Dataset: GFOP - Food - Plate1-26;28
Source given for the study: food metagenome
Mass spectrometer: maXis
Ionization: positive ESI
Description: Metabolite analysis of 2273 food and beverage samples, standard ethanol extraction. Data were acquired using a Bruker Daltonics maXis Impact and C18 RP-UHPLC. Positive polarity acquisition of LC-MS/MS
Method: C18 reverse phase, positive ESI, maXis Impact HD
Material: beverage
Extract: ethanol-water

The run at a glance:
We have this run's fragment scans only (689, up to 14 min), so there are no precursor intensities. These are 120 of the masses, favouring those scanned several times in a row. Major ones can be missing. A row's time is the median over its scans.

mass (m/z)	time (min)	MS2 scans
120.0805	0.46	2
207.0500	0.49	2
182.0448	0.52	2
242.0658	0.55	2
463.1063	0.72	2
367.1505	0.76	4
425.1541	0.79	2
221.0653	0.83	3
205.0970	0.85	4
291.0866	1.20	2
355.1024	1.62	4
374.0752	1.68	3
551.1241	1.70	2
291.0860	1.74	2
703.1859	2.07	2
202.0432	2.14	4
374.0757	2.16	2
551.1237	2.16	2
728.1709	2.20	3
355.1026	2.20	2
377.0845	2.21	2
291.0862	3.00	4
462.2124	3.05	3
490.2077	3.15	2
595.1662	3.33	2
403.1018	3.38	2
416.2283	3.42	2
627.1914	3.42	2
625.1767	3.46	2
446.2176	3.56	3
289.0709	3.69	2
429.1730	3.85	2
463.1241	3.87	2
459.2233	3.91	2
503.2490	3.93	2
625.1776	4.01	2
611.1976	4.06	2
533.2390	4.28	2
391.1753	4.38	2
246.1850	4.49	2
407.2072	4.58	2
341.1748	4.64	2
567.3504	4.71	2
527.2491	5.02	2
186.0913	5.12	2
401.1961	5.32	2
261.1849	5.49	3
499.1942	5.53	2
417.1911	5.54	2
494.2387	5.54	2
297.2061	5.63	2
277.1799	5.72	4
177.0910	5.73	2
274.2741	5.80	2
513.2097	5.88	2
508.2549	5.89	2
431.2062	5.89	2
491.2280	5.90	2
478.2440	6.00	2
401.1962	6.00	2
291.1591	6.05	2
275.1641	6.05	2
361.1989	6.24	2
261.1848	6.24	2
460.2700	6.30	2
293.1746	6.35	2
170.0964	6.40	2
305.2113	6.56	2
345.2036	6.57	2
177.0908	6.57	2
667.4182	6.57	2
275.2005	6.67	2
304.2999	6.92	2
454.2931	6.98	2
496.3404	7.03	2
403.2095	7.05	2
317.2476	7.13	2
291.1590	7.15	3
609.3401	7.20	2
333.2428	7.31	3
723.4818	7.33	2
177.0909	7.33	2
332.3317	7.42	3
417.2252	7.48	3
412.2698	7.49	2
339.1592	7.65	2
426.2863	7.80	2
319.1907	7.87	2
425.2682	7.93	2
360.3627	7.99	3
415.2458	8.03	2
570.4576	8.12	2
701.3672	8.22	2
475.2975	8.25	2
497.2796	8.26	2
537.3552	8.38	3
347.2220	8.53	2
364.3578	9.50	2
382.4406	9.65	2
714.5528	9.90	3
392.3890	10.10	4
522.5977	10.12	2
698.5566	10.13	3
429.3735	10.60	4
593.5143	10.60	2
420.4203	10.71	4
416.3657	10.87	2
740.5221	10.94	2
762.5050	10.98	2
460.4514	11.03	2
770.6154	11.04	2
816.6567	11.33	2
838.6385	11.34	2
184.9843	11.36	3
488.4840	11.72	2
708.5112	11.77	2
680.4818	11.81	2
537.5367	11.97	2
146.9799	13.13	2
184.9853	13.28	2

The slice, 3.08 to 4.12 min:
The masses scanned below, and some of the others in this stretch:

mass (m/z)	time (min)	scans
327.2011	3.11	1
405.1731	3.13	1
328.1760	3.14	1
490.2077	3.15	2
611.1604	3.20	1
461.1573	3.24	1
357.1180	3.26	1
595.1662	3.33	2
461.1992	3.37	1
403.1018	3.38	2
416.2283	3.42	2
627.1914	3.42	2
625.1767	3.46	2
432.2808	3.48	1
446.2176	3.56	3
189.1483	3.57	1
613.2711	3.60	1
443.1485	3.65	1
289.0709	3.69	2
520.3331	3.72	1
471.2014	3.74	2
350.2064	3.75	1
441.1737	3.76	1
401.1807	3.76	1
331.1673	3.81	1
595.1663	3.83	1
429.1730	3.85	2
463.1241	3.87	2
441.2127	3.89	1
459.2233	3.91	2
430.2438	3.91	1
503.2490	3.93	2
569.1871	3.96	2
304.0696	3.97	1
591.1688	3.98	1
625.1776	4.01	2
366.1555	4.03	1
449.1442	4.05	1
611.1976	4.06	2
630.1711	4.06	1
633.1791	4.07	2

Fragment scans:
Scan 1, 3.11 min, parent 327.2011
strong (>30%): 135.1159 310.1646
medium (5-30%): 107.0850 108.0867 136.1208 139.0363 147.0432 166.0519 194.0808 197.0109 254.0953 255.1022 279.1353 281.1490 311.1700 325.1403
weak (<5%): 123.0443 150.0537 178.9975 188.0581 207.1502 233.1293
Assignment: [M+H]+ of C14H30O8, probably heptaethylene glycol, OCCOCCOCCOCCOCCOCCOCCO. Likely class: Organooxygen compounds. A better scan would help confirm this.
Annotated peaks:
  m/z 107.0850 C8H11+
  m/z 123.0443 C7H7O2+
  m/z 135.1159 C10H15+
  m/z 147.0432 C9H7O2+
Structure candidates for C14H30O8 [M+H]+, most likely first:
  heptaethylene glycol, OCCOCCOCCOCCOCCOCCOCCO (0.87)
  not listed (0.13)

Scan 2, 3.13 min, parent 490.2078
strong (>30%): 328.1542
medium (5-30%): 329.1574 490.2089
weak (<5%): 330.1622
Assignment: Tentative composition C25H32NO9+.
Annotated peaks:
  m/z 328.1542 C19H22NO4+ loss of C6H10O5
  m/z 490.2089 C25H32NO9+ (precursor)

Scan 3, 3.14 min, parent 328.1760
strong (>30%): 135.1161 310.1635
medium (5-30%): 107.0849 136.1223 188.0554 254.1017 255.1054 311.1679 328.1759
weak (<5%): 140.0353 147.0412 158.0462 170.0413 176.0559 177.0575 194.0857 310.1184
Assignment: C16H26NO6+; most likely C16H25NO6 as [M+H]+. No structure assigned.
Annotated peaks:
  m/z 107.0849 C8H11+
  m/z 135.1161 C10H15+ loss of C6H11NO6
  m/z 188.0554 C7H10NO5+ loss of C9H16O
  m/z 254.1017 C12H16NO5+ loss of C4H10O
  m/z 310.1635 C16H24NO5+ loss of H2O
  m/z 328.1759 C16H26NO6+ (precursor)

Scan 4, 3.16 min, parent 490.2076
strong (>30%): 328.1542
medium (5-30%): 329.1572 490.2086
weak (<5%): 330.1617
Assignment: Tentative composition C25H32NO9+.
Annotated peaks:
  m/z 328.1542 C19H22NO4+ loss of C6H10O5
  m/z 490.2086 C25H32NO9+ (precursor)

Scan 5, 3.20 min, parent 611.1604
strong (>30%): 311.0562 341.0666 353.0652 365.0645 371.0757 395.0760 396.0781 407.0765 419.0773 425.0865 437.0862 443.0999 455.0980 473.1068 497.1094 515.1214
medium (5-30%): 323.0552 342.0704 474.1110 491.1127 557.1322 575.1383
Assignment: The ion is C27H31O16+.

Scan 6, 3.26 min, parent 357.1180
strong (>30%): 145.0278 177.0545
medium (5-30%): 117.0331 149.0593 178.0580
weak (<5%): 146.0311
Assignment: C16H21O9+; most likely C16H20O9 as [M+H]+. No structure assigned. Likely class: Cinnamic acids and derivatives.
Annotated peaks:
  m/z 117.0331 C8H5O+
  m/z 145.0278 C9H5O2+
  m/z 149.0593 C9H9O2+
  m/z 177.0545 C10H9O3+ loss of C6H12O6
Structure candidates for C16H20O9 [M+H]+, most likely first:
  Feruloyl Hexoside, COc1cc(C=CC(=O)OC2OC(CO)C(O)C(O)C2O)ccc1O (0.20)
  HY-N2723, COc1cc(C=CC(=O)OCC2OC(O)C(O)C(O)C2O)ccc1O (0.08)
  not listed (0.72)

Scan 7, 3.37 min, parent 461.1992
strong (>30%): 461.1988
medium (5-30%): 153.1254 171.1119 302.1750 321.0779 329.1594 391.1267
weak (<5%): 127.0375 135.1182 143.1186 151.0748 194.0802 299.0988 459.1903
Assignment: The ion is C19H34NaO11+. This ion alone may not settle the call.

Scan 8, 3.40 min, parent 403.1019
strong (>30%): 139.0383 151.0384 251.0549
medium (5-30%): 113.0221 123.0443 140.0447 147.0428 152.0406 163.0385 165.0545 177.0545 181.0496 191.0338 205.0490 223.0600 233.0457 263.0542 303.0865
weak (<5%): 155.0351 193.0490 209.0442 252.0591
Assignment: C20H19O9+; most likely C20H18O9 as [M+H]+. No structure assigned.
Annotated peaks:
  m/z 113.0221 C5H5O3+
  m/z 123.0443 C7H7O2+
  m/z 139.0383 C7H7O3+
  m/z 147.0428 C9H7O2+
  m/z 151.0384 C8H7O3+
  m/z 163.0385 C9H7O3+
  m/z 165.0545 C9H9O3+
  m/z 177.0545 C10H9O3+
  m/z 181.0496 C9H9O4+
  m/z 191.0338 C10H7O4+
  m/z 193.0490 C10H9O4+
  m/z 205.0490 C11H9O4+ loss of C9H10O5
  m/z 209.0442 C10H9O5+ loss of C10H10O4
  m/z 223.0600 C11H11O5+ loss of C9H8O4
  m/z 251.0549 C12H11O6+ loss of C8H8O3
  m/z 263.0542 C13H11O6+ loss of C7H8O3
  m/z 303.0865 C16H15O6+ loss of C4H4O3
Structure candidates for C20H18O9 [M+H]+, most likely first:
  O=C1COC(Cc2c(O)cc(O)c3c2OC(c2ccc(O)c(O)c2)C(O)C3)=C1O (0.15)
  O=C1COC(Cc2c(O)cc3c(c2O)CC(O)C(c2ccc(O)c(O)c2)O3)=C1O (0.10)
  not listed (0.75)

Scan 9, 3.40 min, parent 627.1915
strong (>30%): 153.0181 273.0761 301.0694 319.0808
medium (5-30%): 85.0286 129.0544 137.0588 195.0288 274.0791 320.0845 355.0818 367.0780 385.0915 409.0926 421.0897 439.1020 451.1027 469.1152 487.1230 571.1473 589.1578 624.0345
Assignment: C28H35O16+; most likely C28H34O16 as [M+H]+. No structure assigned. Likely class: Flavonoids.
Annotated peaks:
  m/z 85.0286 C4H5O2+
  m/z 129.0544 C6H9O3+
  m/z 137.0588 C8H9O2+
  m/z 153.0181 C7H5O4+
  m/z 195.0288 C9H7O5+
  m/z 273.0761 C15H13O5+
  m/z 301.0694 C16H13O6+
  m/z 319.0808 C16H15O7+
  m/z 355.0818 C19H15O7+
  m/z 385.0915 C20H17O8+
Structure candidates for C28H34O16 [M+H]+, most likely first:
  COc1ccc(C2Oc3cc(OC4OC(CO)C(O)C(O)C4OC4OC(C)C(O)C(O)C4O)cc(O)c3C(=O)C2O)cc1O (0.08)
  COc1cc(C2Oc3cc(O)cc(O)c3C(=O)C2OC2OC(COC3OC(C)C(O)C(O)C3O)C(O)C(O)C2O)ccc1O (0.03)
  not listed (0.89)

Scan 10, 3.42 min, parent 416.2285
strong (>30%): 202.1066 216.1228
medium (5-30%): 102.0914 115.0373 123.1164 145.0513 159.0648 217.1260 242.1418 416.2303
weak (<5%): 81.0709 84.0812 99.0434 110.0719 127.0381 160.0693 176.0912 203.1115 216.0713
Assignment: C20H34NO8+; most likely C20H33NO8 as [M+H]+. No structure assigned.
Annotated peaks:
  m/z 102.0914 C5H12NO+
  m/z 123.1164 C9H15+
  m/z 159.0648 C7H11O4+
  m/z 176.0912 C7H14NO4+
  m/z 202.1066 C9H16NO4+
  m/z 216.1228 C10H18NO4+
  m/z 416.2303 C20H34NO8+ (precursor)
Structure candidates for C20H33NO8 [M+H]+, most likely first:
  COC(=O)CCC(=O)OCCN1C(C)(C)CC(OC(=O)CCC(=O)O)CC1(C)C (in silico) (0.17)
  not listed (0.83)

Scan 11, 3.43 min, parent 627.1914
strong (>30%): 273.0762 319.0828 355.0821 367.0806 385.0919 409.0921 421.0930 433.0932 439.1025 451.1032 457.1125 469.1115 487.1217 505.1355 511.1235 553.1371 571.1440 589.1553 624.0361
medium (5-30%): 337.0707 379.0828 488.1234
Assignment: The ion is C28H35O16+. A better scan would help confirm this. Much of the strong signal is not assigned to this ion.

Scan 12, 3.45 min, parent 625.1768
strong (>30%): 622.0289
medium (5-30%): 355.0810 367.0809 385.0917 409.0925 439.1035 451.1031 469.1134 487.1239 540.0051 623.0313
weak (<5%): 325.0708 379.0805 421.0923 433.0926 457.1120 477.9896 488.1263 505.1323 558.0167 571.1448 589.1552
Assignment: The ion is C28H33O16+. Much of the strong signal is not assigned to this ion.

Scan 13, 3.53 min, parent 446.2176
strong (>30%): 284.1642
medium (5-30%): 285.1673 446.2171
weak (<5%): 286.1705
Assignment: Tentative composition C24H32NO7+.
Annotated peaks:
  m/z 284.1642 C18H22NO2+ loss of C6H10O5
  m/z 446.2171 C24H32NO7+ (precursor)

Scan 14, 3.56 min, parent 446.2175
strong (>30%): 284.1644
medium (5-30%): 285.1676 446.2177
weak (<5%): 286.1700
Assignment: Tentative composition C24H32NO7+.
Annotated peaks:
  m/z 284.1644 C18H22NO2+ loss of C6H10O5
  m/z 446.2177 C24H32NO7+ (precursor)

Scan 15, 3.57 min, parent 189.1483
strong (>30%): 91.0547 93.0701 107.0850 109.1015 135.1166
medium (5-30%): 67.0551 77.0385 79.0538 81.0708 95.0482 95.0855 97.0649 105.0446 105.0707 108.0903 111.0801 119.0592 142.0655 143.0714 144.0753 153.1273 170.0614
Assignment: C10H21O3+; most likely C10H20O3 as [M+H]+. No structure assigned.
Annotated peaks:
  m/z 77.0385 C6H5+
  m/z 79.0538 C6H7+
  m/z 91.0547 C7H7+
  m/z 93.0701 C7H9+
  m/z 95.0482 C6H7O+
  m/z 95.0855 C7H11+
  m/z 97.0649 C6H9O+
  m/z 107.0850 C8H11+
  m/z 109.1015 C8H13+
  m/z 111.0801 C7H11O+
  m/z 135.1166 C10H15+ loss of 3 H2O
  m/z 153.1273 C10H17O+ loss of 2 H2O

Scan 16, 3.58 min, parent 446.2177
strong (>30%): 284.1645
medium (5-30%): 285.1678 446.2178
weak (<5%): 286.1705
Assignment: Tentative composition C24H32NO7+.
Annotated peaks:
  m/z 284.1645 C18H22NO2+ loss of C6H10O5
  m/z 446.2178 C24H32NO7+ (precursor)

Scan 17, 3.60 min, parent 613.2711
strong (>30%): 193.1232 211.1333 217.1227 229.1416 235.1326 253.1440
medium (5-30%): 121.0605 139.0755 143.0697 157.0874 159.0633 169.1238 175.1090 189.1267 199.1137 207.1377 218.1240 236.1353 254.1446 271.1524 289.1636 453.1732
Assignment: C26H45O16+; most likely C26H44O16 as [M+H]+. No structure assigned. Likely class: Fatty Acyls.
Annotated peaks:
  m/z 139.0755 C8H11O2+
  m/z 143.0697 C7H11O3+
  m/z 189.1267 C13H17O+
  m/z 207.1377 C13H19O2+
  m/z 211.1333 C12H19O3+
  m/z 217.1227 C14H17O2+
  m/z 235.1326 C14H19O3+
  m/z 253.1440 C14H21O4+
  m/z 271.1524 C14H23O5+
  m/z 289.1636 C14H25O6+
Structure candidates for C26H44O16 [M+H]+, most likely first:
  CC(CC=CCC(C)C(CC(=O)O)OC1OC(CO)C(O)C(O)C1O)C(CC(=O)O)OC1OC(CO)C(O)C(O)C1O (0.18)
  not listed (0.82)

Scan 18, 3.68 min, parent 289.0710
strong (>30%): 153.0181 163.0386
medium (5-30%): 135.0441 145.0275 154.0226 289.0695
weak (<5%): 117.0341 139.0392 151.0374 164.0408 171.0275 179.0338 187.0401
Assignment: Putatively Eriodictyol (C15H12O6, [M+H]+): O=C1CC(c2ccc(O)c(O)c2)Oc2cc(O)cc(O)c21 Alternative with the same formula: O=C1c2cc(O)cc(O)c2OCC1c1ccc(O)c(O)c1. Compound class: Phenylpropanoids and polyketides / Flavonoids.
Annotated peaks:
  m/z 117.0341 C8H5O+ loss of C7H8O5
  m/z 135.0441 C8H7O2+ loss of C7H6O4
  m/z 139.0392 C7H7O3+ loss of C8H6O3
  m/z 145.0275 C9H5O2+ loss of C6H8O4
  m/z 153.0181 C7H5O4+ loss of C8H8O2
  m/z 163.0386 C9H7O3+ loss of C6H6O3
  m/z 171.0275 C7H7O5+ loss of C8H6O
  m/z 179.0338 C9H7O4+ loss of C6H6O2
  m/z 289.0695 C15H13O6+ (precursor)

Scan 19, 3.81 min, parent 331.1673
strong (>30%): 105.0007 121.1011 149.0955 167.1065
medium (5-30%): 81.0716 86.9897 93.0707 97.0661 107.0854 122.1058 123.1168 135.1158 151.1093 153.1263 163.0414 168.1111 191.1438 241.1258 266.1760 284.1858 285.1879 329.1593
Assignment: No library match. No confident formula. Low-mass fragments fit 135.1158 C10H15+, 123.1168 C9H15+, 121.1011 C9H13+, 107.0854 C8H11+.

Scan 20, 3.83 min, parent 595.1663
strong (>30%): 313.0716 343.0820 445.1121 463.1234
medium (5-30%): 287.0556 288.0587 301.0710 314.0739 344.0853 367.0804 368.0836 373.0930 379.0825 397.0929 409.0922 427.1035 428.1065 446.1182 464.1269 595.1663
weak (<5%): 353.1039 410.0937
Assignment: The ion is C27H31O15+.
Annotated peaks:
  m/z 287.0556 C15H11O6+
  m/z 301.0710 C16H13O6+
  m/z 343.0820 C18H15O7+
  m/z 367.0804 C20H15O7+
  m/z 445.1121 C22H21O10+ loss of C5H10O5
  m/z 463.1234 C22H23O11+ loss of C5H8O4
  m/z 595.1663 C27H31O15+ (precursor)

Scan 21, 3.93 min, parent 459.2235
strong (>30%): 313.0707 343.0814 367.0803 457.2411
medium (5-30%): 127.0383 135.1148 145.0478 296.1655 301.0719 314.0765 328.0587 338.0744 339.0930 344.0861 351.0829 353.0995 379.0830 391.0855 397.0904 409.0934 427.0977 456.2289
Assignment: Tentative composition C22H35O10+. A better scan would help confirm this. Much of the strong signal is not assigned to this ion.

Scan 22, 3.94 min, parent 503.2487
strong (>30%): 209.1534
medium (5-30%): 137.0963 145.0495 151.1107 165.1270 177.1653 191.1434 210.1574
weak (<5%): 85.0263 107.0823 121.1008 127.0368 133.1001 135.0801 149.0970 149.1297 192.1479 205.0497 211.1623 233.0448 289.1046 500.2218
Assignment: Tentatively CC1=C(C=CC(C)OC2OC(COC3OCC(O)C(O)C3O)C(O)C(O)C2O)C(C)(C)CC(=O)C1 or a related isomer (C24H38O11, [M+H]+). Likely class: Fatty Acyls.
Annotated peaks:
  m/z 121.1008 C9H13+
  m/z 135.0801 C9H11O+
  m/z 137.0963 C9H13O+
  m/z 145.0495 C6H9O4+
  m/z 151.1107 C10H15O+
  m/z 165.1270 C11H17O+
  m/z 191.1434 C13H19O+
  m/z 209.1534 C13H21O2+
Structure candidates for C24H38O11 [M+H]+, most likely first:
  CC1=C(C=CC(C)OC2OC(COC3OCC(O)C(O)C3O)C(O)C(O)C2O)C(C)(C)CC(=O)C1 (0.25)
  CC1=CC(=O)CC(C)(C)C1C=CC(C)OC1OC(COC2OC(CO)C(O)C2O)C(O)C(O)C1O (0.07)
  CC1=C(C=CC(C)OC2OC(CO)C(O)C(O)C2OC2OCC(O)(CO)C2O)C(C)(C)CC(=O)C1 (0.05)
  3-Oxo-alpha-ionol 9-[apiosyl-(1->6)-glucoside], CC1=CC(=O)CC(C)(C)C1C=CC(C)OC1OC(COC2OCC(O)(CO)C2O)C(O)C(O)C1O (0.03)
  not listed (0.60)

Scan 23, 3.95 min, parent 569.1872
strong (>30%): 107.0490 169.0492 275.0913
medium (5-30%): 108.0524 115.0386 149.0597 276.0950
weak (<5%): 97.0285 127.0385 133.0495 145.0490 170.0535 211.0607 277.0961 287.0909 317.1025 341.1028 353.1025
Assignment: C26H33O14+; most likely C26H32O14 as [M+H]+. No structure assigned. Likely class: Flavonoids.
Annotated peaks:
  m/z 97.0285 C5H5O2+
  m/z 107.0490 C7H7O+
  m/z 115.0386 C5H7O3+
  m/z 127.0385 C6H7O3+
  m/z 149.0597 C9H9O2+
  m/z 169.0492 C8H9O4+
  m/z 275.0913 C15H15O5+
  m/z 317.1025 C17H17O6+

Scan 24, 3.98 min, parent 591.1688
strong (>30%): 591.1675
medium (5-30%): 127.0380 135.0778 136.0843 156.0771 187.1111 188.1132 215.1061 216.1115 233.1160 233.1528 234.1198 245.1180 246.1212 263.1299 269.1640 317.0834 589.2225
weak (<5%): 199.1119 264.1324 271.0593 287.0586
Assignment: Comes out with scan 23, and the two masses fit one molecule, C26H32O14, as [M+H]+ there and [M+Na]+ here. So this ion is probably C26H32NaO14+.
Annotated peaks:
  m/z 127.0380 C6H7O3+
  m/z 135.0778 C7H12NaO+
  m/z 187.1111 C13H15O+
  m/z 199.1119 C14H15O+
  m/z 215.1061 C14H15O2+
  m/z 216.1115 C12H17NaO2+•
  m/z 233.1160 C14H17O3+
  m/z 233.1528 C15H21O2+
  m/z 246.1212 C13H19NaO3+•
  m/z 271.0593 C15H11O5+
  m/z 317.0834 C11H18NaO9+
  m/z 591.1675 C26H32NaO14+ (precursor)

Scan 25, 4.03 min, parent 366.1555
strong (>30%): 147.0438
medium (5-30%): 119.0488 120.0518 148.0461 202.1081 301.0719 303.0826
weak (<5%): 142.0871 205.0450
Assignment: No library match. No confident formula.

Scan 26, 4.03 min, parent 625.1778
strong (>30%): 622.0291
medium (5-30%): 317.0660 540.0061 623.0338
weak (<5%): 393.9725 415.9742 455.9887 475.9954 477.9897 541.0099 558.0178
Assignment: The ion is C28H33O16+. Much of the strong signal is not assigned to this ion.

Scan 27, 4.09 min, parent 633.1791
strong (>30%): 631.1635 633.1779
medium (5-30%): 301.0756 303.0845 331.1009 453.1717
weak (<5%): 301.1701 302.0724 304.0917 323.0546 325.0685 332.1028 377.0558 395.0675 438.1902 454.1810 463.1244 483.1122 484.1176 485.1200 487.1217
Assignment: The ion is C28H34NaO15+.

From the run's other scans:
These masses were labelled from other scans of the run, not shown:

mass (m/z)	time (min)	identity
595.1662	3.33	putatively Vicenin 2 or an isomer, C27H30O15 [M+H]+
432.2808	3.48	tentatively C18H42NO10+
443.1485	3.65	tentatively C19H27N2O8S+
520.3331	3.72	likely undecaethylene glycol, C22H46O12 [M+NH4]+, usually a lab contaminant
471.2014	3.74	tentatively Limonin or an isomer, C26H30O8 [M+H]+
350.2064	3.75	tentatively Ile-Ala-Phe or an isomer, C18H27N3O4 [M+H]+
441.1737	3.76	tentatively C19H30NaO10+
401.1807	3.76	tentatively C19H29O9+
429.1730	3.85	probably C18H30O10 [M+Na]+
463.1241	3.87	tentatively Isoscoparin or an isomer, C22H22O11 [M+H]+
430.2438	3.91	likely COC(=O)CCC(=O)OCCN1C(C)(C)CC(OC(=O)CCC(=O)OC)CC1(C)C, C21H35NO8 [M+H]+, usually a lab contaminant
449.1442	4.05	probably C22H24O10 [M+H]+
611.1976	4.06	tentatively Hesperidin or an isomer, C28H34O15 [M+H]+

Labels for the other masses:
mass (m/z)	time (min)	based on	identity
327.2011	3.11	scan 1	likely heptaethylene glycol, C14H30O8 [M+H]+, usually a lab contaminant
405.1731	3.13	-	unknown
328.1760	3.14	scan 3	probably C16H25NO6 [M+H]+
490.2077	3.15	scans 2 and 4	tentatively C25H32NO9+
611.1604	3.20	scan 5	probably C27H31O16+
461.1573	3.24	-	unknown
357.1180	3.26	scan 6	probably C16H20O9 [M+H]+
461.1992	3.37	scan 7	probably C19H34NaO11+
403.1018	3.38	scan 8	probably C20H18O9 [M+H]+
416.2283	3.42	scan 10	probably C20H33NO8 [M+H]+
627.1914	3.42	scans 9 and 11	probably C28H34O16 [M+H]+
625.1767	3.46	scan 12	probably C28H33O16+ (the spectrum may be mixed)
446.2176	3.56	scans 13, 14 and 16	tentatively C24H32NO7+
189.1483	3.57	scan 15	probably C10H20O3 [M+H]+
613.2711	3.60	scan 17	probably C26H44O16 [M+H]+
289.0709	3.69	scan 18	putatively Eriodictyol or an isomer, C15H12O6 [M+H]+
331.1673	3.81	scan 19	unknown
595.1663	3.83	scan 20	C27H31O15+
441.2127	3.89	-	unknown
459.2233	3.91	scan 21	tentatively C22H35O10+ (the spectrum may be mixed)
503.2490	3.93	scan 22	tentatively CC1=C(C=CC(C)OC2OC(COC3OCC(O)C(O)C3O)C(O)C(O)C2O)C(C)(C)CC(=O)C1 or an isomer, C24H38O11 [M+H]+
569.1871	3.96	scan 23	probably C26H32O14 [M+H]+
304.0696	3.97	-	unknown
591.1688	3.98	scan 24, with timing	probably [M+Na]+ of the molecule that gives 569.1871 (C26H32O14)
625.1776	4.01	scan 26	probably C28H33O16+ (the spectrum may be mixed)
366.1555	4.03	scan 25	unknown
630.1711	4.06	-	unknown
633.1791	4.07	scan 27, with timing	probably [M+Na]+ of the molecule that gives 611.1976 (tentatively Hesperidin or an isomer)

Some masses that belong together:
- At 3.96 min, 2 masses probably come from one molecule, C26H32O14: 569.1871 [M+H]+ and 591.1688 [M+Na]+.
- At 4.06 min, 2 masses probably come from one molecule, tentatively Hesperidin or an isomer (C28H34O15): 611.1976 [M+H]+ and 633.1791 [M+Na]+.